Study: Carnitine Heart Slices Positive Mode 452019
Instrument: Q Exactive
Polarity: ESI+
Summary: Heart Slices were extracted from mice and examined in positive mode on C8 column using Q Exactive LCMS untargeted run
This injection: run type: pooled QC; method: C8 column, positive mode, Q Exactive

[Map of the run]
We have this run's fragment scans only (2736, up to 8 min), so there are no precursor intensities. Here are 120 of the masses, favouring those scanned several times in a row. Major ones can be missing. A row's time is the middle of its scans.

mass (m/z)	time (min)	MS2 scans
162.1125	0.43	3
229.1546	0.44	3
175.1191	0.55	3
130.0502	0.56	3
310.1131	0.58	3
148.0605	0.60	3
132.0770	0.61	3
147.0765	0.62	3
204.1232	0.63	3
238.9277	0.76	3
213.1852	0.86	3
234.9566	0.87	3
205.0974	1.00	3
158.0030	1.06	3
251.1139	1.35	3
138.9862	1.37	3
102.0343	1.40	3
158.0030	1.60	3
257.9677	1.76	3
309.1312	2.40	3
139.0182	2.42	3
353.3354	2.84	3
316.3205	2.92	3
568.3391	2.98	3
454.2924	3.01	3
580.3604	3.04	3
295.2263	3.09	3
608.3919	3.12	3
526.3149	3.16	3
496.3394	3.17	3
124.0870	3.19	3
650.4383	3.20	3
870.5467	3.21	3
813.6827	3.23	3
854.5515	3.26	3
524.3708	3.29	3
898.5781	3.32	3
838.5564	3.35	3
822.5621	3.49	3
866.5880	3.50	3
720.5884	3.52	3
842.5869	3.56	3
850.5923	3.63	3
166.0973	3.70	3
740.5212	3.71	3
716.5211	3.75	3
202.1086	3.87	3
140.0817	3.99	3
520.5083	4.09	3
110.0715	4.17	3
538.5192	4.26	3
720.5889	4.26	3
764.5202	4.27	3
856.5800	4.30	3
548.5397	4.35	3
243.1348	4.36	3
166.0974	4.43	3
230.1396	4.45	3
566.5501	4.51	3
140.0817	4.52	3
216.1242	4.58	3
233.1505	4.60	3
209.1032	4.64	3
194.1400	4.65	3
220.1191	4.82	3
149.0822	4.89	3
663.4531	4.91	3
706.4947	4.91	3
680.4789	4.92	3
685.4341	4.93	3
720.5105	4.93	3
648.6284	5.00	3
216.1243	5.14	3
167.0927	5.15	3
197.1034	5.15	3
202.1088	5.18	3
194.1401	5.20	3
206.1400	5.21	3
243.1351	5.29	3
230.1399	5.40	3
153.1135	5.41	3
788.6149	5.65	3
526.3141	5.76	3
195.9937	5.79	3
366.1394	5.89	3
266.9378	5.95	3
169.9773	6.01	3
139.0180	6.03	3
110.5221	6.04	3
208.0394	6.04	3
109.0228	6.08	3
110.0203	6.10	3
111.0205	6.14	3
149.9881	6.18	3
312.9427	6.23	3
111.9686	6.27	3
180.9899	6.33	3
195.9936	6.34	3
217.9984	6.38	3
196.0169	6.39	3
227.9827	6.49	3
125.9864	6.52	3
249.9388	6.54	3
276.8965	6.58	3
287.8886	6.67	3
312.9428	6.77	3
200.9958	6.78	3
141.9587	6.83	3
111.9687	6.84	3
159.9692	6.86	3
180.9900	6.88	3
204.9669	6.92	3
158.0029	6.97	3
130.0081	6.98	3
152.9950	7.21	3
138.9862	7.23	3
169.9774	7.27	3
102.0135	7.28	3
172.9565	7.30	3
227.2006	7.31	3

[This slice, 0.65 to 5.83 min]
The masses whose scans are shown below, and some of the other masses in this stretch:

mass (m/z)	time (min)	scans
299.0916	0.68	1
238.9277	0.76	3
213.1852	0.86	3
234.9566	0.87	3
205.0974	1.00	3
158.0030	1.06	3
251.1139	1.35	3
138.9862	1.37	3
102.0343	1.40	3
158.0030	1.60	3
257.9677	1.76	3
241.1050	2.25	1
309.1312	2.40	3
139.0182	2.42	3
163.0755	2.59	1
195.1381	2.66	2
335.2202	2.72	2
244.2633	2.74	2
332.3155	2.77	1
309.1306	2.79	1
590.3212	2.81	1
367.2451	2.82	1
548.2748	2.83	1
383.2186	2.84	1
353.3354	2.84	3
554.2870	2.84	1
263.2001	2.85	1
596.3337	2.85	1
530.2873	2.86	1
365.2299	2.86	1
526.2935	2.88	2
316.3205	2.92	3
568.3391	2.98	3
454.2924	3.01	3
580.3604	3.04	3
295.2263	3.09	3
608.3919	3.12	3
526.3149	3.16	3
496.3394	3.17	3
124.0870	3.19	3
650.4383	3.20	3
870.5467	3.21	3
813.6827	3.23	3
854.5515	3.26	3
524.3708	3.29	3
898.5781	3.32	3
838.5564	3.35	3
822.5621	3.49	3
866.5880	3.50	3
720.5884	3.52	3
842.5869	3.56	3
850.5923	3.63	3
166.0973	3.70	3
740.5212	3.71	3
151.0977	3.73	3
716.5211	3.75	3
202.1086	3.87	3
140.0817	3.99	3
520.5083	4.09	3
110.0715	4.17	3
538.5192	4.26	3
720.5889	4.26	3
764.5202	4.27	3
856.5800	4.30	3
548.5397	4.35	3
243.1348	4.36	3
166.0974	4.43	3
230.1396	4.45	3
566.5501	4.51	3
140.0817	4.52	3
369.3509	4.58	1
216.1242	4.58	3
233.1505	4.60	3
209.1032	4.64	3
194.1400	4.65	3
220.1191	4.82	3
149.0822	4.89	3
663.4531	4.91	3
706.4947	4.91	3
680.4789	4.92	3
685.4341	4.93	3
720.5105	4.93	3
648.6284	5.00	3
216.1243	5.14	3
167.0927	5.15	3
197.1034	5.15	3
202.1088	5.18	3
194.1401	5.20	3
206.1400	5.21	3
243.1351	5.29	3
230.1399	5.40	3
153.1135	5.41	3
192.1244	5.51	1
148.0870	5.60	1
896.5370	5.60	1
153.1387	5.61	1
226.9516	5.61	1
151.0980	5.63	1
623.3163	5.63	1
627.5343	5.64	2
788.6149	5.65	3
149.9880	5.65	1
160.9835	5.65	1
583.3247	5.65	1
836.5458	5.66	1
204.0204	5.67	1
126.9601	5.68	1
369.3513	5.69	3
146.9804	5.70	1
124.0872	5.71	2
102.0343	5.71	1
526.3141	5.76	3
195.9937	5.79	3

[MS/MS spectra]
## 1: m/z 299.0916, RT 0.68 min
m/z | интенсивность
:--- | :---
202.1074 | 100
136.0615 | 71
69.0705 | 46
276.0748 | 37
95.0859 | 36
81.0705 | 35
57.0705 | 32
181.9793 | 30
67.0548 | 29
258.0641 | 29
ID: By mass alone: 95.0859 C7H11+, 81.0705 C6H9+, 69.0705 C5H9+, 67.0548 C5H7+, 57.0705 C4H9+. Formula: undetermined. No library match.

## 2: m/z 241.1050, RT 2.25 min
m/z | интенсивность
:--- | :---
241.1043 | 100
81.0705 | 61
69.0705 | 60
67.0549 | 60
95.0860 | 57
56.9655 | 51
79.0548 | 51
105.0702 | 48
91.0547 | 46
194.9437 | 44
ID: By mass alone: 105.0702 C8H9+, 95.0860 C7H11+, 91.0547 C7H7+, 81.0705 C6H9+, 79.0548 C6H7+, 69.0705 C5H9+, 67.0549 C5H7+. Formula: undetermined. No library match.

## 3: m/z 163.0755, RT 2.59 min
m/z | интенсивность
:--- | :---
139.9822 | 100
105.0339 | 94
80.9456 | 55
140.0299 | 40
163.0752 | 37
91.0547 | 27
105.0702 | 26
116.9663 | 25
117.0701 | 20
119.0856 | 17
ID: Composition C10H11O2+; not identified further. (p = 1.00).
Fragment ions:
163.0752: C10H11O2+ (precursor)
119.0856: C9H11+ loss of CO2
117.0701: C9H9+ loss of CH2O2
105.0702: C8H9+ loss of C2H2O2
105.0339: C7H5O+ loss of C3H6O
91.0547: C7H7+ loss of C3H4O2
Possible structures for C10H10O2 [M+H]+ (probability):
Allyl benzoate, C=CCOC(=O)c1ccccc1, p=37%
Benzoylacetone, CC(=O)CC(=O)c1ccccc1, p=5%
other, p=58%

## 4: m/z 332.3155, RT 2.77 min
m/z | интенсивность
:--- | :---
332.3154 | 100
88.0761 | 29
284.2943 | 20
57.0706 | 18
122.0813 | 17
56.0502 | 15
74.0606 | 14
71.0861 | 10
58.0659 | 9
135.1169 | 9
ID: Tentative composition C19H42NO3+. A better scan would help confirm this. (p = 0.81).
Fragment ions:
332.3154: C19H42NO3+ (precursor)
284.2943: C18H38NO+ loss of CH4O2
135.1169: C10H15+
122.0813: C4H12NO3+
88.0761: C4H10NO+
74.0606: C3H8NO+
71.0861: C5H11+
58.0659: C3H8N+
57.0706: C4H9+
56.0502: C3H6N+

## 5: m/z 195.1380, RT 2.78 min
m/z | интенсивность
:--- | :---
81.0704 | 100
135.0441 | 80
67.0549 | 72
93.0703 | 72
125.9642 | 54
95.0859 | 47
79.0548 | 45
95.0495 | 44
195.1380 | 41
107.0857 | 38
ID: C12H19O2+; most likely C12H18O2 as [M+H]+. No structure assigned. (p = 0.75).
Fragment ions:
195.1380: C12H19O2+ (precursor)
107.0857: C8H11+ loss of C4H8O2
95.0859: C7H11+
95.0495: C6H7O+
93.0703: C7H9+
81.0704: C6H9+
79.0548: C6H7+
67.0549: C5H7+

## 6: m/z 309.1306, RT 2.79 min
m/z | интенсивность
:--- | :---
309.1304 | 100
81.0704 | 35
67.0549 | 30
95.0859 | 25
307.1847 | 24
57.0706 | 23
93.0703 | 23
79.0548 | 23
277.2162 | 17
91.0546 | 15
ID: Tentative composition C14H22NaO6+. This spectrum alone may not be enough to confirm it. (p = 0.58).
Fragment ions:
309.1304: C14H22NaO6+ (precursor)
95.0859: C7H11+
93.0703: C7H9+
91.0546: C7H7+
81.0704: C6H9+
79.0548: C6H7+
67.0549: C5H7+
57.0706: C4H9+

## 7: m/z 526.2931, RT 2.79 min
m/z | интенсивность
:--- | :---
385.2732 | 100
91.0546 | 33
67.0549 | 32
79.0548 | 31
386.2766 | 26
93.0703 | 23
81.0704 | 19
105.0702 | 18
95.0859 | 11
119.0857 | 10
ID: Level 3: LPE 22:6 | C27H44NO7P | [M+H]+.
Fragment ions:
119.0857: C9H11+
105.0702: C8H9+
95.0859: C7H11+
93.0703: C7H9+
91.0546: C7H7+
81.0704: C6H9+
79.0548: C6H7+
67.0549: C5H7+

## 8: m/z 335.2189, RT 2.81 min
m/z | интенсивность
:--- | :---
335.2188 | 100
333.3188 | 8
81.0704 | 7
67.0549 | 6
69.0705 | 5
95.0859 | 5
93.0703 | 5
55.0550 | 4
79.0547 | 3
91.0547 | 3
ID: By mass alone: 95.0859 C7H11+, 93.0703 C7H9+, 91.0547 C7H7+, 81.0704 C6H9+, 79.0547 C6H7+, 69.0705 C5H9+, 67.0549 C5H7+, 55.0550 C4H7+. Formula: undetermined. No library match.

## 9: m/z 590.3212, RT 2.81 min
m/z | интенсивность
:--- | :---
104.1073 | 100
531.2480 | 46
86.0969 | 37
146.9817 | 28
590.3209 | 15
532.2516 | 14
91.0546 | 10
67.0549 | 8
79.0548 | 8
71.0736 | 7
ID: A weak lead: LPC 22:6, C30H50NO7P, [M+Na]+. (p = 0.70).
Fragment ions:
590.3209: C30H50NNaO7P+ (precursor)
531.2480: C27H41NaO7P+ loss of C3H9N
146.9817: C2H5NaO4P+
104.1073: C5H14NO+
91.0546: C7H7+
86.0969: C5H12N+
79.0548: C6H7+
67.0549: C5H7+

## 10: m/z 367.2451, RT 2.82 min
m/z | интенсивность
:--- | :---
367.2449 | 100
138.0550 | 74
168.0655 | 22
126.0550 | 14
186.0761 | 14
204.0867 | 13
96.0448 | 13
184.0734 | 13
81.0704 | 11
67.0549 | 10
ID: By mass alone: 96.0448 C5H6NO+, 81.0704 C6H9+, 67.0549 C5H7+. Formula: undetermined. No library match.

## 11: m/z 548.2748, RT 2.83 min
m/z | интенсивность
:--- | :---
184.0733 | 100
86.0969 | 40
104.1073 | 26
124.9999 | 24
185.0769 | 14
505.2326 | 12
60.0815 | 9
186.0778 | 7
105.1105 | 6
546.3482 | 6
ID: Appears at about the same time as scan 7, and together they fit one molecule, C27H44NO7P, as [M+H]+ there and [M+Na]+ here. So this ion is probably C27H44NNaO7P+.
Fragment ions:
505.2326: C25H39NaO7P+ loss of C2H5N
104.1073: C5H14NO+
86.0969: C5H12N+
60.0815: C3H10N+

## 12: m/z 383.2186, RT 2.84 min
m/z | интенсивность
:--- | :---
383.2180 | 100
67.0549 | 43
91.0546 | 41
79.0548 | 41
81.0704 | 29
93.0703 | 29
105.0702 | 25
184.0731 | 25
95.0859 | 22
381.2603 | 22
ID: By mass alone: 105.0702 C8H9+, 95.0859 C7H11+, 93.0703 C7H9+, 91.0546 C7H7+, 81.0704 C6H9+, 79.0548 C6H7+, 67.0549 C5H7+. Formula: undetermined. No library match.

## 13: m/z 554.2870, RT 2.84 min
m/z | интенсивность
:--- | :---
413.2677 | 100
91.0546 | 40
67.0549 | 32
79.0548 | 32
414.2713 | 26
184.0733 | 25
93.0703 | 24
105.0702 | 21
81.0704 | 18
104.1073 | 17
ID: By mass alone: 105.0702 C8H9+, 104.1073 C5H14NO+, 93.0703 C7H9+, 91.0546 C7H7+, 81.0704 C6H9+, 79.0548 C6H7+, 67.0549 C5H7+. Candidate ion formulas, none certain: C28H45NO8P+ 0.33. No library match.

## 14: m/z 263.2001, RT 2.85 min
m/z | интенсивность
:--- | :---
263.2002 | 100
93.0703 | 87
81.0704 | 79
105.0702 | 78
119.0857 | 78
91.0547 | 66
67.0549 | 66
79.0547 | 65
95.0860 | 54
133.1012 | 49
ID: A weak lead: FA 17:3;O, C17H28O3, [M+H-H2O]+. (p = 0.68).
Fragment ions:
263.2002: C17H27O2+ (precursor)
133.1012: C10H13+
119.0857: C9H11+
105.0702: C8H9+
95.0860: C7H11+
93.0703: C7H9+
91.0547: C7H7+
81.0704: C6H9+
79.0547: C6H7+
67.0549: C5H7+

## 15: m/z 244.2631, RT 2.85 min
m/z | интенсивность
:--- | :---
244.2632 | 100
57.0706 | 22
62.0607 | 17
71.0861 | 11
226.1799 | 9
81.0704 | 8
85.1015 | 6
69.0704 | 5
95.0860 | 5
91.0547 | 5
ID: Tentative composition C15H34NO+. (p = 0.78).
Fragment ions:
244.2632: C15H34NO+ (precursor)
95.0860: C7H11+
85.1015: C6H13+
81.0704: C6H9+
71.0861: C5H11+
69.0704: C5H9+
62.0607: C2H8NO+
57.0706: C4H9+
Possible structures for C15H33NO [M+H]+ (probability):
2-(ethylamino)tridecan-1-ol, CCCCCCCCCCCC(CO)NCC, p=6%
2-amino-2-propyldodecan-1-ol, CCCCCCCCCCC(N)(CO)CCC, p=4%
2-amino-2-hexylnonan-1-ol, CCCCCCCC(N)(CO)CCCCCC, p=3%
other, p=87%

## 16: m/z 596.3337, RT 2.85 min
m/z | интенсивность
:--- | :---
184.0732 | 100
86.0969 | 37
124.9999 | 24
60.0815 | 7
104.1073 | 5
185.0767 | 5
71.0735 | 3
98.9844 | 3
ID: By mass alone: 86.0969 C5H12N+, 60.0815 C3H10N+. Formula: undetermined. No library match.

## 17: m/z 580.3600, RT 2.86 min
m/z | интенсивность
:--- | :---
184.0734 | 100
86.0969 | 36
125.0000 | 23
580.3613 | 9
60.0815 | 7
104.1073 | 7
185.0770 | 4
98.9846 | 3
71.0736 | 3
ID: C28H55NO9P+; most likely C28H54NO9P as [M+H]+. No structure assigned. (p = 0.80). Class: Glycerophospholipids.
Fragment ions:
580.3613: C28H55NO9P+ (precursor)
184.0734: C5H15NO4P+
125.0000: C2H6O4P+
104.1073: C5H14NO+
86.0969: C5H12N+
60.0815: C3H10N+

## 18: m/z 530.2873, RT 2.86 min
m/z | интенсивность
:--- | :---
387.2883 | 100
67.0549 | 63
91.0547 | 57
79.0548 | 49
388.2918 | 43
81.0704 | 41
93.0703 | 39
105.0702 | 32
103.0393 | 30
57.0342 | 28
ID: Tentative composition C26H45NO8P+. (p = 0.55).
Fragment ions:
105.0702: C8H9+
103.0393: C4H7O3+
93.0703: C7H9+
91.0547: C7H7+
81.0704: C6H9+
79.0548: C6H7+
67.0549: C5H7+
57.0342: C3H5O+

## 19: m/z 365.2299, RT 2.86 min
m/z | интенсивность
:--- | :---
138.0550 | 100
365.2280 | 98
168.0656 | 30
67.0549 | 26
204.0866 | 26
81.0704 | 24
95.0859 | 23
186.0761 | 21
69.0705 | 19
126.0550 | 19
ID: By mass alone: 95.0859 C7H11+, 81.0704 C6H9+, 69.0705 C5H9+, 67.0549 C5H7+. Formula: undetermined. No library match.

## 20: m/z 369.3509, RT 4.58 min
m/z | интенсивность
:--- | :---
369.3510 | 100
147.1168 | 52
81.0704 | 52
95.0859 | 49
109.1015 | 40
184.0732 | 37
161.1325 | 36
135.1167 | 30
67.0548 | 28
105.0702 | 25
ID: By mass alone: 161.1325 C12H17+, 147.1168 C11H15+, 135.1167 C10H15+, 109.1015 C8H13+, 105.0702 C8H9+, 95.0859 C7H11+, 81.0704 C6H9+, 67.0548 C5H7+. Formula: undetermined. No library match.

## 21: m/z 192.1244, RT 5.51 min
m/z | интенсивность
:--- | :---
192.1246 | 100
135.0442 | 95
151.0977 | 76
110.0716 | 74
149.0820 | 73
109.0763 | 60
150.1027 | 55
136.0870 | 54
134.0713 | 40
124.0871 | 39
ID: Tentative composition C9H14N5+. (p = 0.78).
Fragment ions:
192.1246: C9H14N5+ (precursor)
151.0977: C7H11N4+ loss of C2H3N
150.1027: C8H12N3+ loss of CH2N2
149.0820: C7H9N4+ loss of C2H5N
136.0870: C7H10N3+ loss of C2H4N2
134.0713: C7H8N3+ loss of C2H6N2
124.0871: C6H10N3+ loss of C3H4N2
110.0716: C5H8N3+ loss of C4H6N2
109.0763: C6H9N2+ loss of C3H5N3

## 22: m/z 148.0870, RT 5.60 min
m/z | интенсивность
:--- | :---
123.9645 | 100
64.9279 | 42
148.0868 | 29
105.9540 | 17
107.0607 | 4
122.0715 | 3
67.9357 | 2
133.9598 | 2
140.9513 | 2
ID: Tentative composition C8H10N3+. Possibly formed in the source. Some main peaks are unassigned, so the spectrum may be mixed.

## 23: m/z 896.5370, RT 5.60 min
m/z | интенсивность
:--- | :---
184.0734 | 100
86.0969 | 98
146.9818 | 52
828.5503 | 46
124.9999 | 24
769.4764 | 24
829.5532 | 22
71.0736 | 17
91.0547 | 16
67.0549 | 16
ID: By mass alone: 91.0547 C7H7+, 86.0969 C5H12N+, 67.0549 C5H7+. Formula: undetermined. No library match.

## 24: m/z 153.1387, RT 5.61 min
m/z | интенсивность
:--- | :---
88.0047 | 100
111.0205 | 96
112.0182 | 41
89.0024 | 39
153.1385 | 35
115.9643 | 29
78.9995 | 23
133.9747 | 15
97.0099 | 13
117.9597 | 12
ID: Tentative composition C9H17N2+. A better scan would help confirm this. Some main peaks are unassigned, so the spectrum may be mixed.

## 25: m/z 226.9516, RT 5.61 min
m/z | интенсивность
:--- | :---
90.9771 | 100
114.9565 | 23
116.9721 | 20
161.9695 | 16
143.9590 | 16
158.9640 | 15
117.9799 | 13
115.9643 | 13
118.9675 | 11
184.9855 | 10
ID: Likely salt cluster ion. (p = 0.80)

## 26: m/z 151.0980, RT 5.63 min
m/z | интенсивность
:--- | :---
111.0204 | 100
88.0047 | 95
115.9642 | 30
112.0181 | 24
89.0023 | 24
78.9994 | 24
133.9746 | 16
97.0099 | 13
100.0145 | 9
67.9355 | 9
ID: Tentative composition C7H11N4+. A better scan would help confirm this. Some main peaks are unassigned, so the spectrum may be mixed.

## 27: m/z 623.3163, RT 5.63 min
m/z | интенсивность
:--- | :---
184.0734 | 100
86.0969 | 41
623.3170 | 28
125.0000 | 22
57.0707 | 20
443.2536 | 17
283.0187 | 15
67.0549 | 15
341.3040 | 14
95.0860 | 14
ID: Losses from the precursor: C6H12O6 to 443.2536. By mass alone: 95.0860 C7H11+, 86.0969 C5H12N+, 67.0549 C5H7+, 57.0707 C4H9+. Formula: undetermined. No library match.

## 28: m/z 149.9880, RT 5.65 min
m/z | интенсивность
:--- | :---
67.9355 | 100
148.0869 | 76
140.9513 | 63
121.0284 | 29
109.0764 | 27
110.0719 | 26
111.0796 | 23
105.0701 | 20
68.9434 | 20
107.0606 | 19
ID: Formula: undetermined. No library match.

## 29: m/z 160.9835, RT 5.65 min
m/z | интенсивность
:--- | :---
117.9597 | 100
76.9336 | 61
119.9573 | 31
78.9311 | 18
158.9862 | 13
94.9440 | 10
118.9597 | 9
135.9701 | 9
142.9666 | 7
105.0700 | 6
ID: Likely inorganic or metal-containing ion. (p = 0.80)

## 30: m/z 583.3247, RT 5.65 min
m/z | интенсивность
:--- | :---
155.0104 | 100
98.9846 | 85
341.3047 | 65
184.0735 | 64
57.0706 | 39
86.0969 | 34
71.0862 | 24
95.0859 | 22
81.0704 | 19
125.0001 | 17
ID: By mass alone: 95.0859 C7H11+, 86.0969 C5H12N+, 81.0704 C6H9+, 71.0862 C5H11+, 57.0706 C4H9+. Formula: undetermined. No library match.

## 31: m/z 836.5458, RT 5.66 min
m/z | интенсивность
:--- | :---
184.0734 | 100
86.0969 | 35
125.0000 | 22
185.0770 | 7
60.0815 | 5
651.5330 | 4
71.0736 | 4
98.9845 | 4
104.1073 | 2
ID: Probably PS 40:6, C46H78NO10P, as [M+H]+. A better scan would help confirm this. (p = 0.79).
Fragment ions:
184.0734: C5H15NO4P+
125.0000: C2H6O4P+
86.0969: C5H12N+
60.0815: C3H10N+

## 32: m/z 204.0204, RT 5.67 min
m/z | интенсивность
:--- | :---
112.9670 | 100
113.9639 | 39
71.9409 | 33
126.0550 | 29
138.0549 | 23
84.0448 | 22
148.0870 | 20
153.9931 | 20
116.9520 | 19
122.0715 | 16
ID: Formula: undetermined. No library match.

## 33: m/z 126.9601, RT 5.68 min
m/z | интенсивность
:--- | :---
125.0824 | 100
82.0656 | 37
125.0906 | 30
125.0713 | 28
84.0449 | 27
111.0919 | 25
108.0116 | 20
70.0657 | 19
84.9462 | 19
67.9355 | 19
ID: Formula: undetermined. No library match.

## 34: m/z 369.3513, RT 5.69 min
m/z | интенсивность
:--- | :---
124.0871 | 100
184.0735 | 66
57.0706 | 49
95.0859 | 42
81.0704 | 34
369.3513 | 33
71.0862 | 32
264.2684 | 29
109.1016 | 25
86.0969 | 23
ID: By mass alone: 124.0871 C6H10N3+, 109.1016 C8H13+, 95.0859 C7H11+, 86.0969 C5H12N+, 81.0704 C6H9+, 71.0862 C5H11+, 57.0706 C4H9+. Formula: undetermined. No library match.

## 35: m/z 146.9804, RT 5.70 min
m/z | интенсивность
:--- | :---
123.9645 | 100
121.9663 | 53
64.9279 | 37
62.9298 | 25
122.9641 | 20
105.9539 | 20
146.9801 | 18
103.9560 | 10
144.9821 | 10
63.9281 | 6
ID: Likely inorganic or metal-containing ion. (p = 0.80)

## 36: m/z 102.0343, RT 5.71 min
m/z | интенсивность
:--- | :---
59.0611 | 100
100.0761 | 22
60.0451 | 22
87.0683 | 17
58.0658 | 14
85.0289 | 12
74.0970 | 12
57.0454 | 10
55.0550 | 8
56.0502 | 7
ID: Formula: undetermined. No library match.

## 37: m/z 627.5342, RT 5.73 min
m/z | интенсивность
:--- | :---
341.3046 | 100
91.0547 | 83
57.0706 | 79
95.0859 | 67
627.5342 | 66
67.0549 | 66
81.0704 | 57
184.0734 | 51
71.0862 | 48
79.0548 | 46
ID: By mass alone: 95.0859 C7H11+, 91.0547 C7H7+, 81.0704 C6H9+, 79.0548 C6H7+, 71.0862 C5H11+, 67.0549 C5H7+, 57.0706 C4H9+. Formula: undetermined. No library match.

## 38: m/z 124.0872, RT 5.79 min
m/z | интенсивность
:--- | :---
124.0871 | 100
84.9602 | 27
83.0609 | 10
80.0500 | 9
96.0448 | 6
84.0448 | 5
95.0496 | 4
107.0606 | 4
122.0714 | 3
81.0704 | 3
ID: Composition C6H10N3+; not identified further. Possibly formed in the source.

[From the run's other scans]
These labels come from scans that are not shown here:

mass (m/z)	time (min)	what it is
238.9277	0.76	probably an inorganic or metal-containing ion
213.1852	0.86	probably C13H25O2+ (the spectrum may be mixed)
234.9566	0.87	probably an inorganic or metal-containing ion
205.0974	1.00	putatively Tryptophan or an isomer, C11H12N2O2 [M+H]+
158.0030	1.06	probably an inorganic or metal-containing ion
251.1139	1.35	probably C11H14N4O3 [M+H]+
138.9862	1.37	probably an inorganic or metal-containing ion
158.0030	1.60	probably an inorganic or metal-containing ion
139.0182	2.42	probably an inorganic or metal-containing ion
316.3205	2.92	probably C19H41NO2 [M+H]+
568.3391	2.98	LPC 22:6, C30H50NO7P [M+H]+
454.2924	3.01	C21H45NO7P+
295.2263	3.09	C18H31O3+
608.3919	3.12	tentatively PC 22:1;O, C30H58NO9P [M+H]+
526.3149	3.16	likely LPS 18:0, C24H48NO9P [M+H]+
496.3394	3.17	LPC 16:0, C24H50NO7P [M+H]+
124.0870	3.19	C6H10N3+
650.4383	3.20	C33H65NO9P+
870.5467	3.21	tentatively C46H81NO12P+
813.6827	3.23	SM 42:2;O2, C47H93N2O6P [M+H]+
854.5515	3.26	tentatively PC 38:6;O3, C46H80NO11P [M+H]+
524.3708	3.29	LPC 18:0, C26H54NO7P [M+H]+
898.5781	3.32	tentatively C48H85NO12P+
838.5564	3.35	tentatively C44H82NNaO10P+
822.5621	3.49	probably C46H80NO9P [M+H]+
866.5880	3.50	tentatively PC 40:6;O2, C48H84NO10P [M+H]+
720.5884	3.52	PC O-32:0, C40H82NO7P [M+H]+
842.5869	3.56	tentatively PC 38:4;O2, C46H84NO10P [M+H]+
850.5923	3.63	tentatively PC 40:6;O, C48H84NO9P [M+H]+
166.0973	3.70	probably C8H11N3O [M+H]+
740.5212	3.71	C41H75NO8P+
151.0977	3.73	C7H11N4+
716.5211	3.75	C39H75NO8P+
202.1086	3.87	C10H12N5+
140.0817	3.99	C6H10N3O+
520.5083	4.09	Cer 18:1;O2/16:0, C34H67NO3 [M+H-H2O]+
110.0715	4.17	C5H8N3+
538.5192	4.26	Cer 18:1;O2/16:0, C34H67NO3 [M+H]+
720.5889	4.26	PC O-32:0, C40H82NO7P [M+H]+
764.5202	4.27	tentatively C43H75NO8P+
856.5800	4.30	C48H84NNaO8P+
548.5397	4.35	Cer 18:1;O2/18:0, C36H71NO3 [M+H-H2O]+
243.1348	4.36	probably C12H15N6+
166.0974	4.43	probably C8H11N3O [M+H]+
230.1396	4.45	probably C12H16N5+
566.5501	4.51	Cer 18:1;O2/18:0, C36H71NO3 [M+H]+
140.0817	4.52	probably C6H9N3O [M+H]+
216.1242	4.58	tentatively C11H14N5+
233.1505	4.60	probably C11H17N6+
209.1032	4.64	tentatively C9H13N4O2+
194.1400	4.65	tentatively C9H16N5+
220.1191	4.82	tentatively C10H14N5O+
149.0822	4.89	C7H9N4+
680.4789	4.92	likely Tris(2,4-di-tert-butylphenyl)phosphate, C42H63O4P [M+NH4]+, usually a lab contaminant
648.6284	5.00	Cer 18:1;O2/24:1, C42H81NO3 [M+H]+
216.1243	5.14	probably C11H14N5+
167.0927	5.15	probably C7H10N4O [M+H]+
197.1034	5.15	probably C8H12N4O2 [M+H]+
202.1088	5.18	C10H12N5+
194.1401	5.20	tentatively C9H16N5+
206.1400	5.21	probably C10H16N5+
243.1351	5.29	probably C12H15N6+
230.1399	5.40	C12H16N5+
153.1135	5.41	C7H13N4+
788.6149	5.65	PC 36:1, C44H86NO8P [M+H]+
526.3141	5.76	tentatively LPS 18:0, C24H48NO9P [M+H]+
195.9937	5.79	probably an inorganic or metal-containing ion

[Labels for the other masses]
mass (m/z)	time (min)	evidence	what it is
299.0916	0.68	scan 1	no label
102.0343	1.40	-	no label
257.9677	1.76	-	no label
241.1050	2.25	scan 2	no label
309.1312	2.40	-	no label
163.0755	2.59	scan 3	C10H11O2+
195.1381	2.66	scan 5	probably C12H18O2 [M+H]+
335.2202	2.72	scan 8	no label
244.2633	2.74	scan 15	tentatively C15H34NO+
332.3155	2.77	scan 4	tentatively C19H42NO3+
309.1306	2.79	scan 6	tentatively C14H22NaO6+
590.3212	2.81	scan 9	tentatively LPC 22:6, C30H50NO7P [M+Na]+
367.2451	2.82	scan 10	no label
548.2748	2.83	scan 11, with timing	probably [M+Na]+ of the molecule that gives 526.2935 (LPE 22:6)
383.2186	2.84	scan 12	no label
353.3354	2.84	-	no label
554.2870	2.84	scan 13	no label
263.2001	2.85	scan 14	tentatively FA 17:3;O, C17H28O3 [M+H-H2O]+
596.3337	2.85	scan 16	no label
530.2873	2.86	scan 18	tentatively C26H45NO8P+
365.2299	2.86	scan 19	no label
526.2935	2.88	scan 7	LPE 22:6, C27H44NO7P [M+H]+
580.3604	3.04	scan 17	probably C28H54NO9P [M+H]+
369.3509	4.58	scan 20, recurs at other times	no label (perhaps background, or a peak's tail)
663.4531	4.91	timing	probably [M+H]+ of the molecule that gives 680.4789 (likely Tris(2,4-di-tert-butylphenyl)phosphate), usually a lab contaminant
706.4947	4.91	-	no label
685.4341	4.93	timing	probably [M+Na]+ of the molecule that gives 680.4789 (likely Tris(2,4-di-tert-butylphenyl)phosphate), usually a lab contaminant
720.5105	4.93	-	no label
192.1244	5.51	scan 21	tentatively C9H14N5+
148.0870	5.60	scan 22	tentatively C8H10N3+ (the spectrum may be mixed)
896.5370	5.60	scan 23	no label
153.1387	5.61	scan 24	tentatively C9H17N2+ (the spectrum may be mixed)
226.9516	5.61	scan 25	probably a salt cluster ion
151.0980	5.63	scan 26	tentatively C7H11N4+ (the spectrum may be mixed)
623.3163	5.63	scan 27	no label
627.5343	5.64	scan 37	no label
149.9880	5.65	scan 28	no label
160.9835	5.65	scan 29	probably an inorganic or metal-containing ion
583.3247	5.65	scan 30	no label
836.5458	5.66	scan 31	likely PS 40:6, C46H78NO10P [M+H]+
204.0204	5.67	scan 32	no label
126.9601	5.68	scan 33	no label
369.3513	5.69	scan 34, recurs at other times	no label (perhaps background, or a peak's tail)
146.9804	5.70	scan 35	probably an inorganic or metal-containing ion
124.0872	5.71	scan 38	probably C6H10N3+
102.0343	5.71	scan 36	no label

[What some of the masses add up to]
- At 2.88 min, 2 masses probably come from one molecule, LPE 22:6 (C27H44NO7P): 526.2935 [M+H]+ and 548.2748 [M+Na]+.
- At 4.92 min, 3 masses probably come from one molecule, likely Tris(2,4-di-tert-butylphenyl)phosphate (C42H63O4P), usually a lab contaminant: 680.4789 [M+NH4]+, 663.4531 [M+H]+ and 685.4341 [M+Na]+.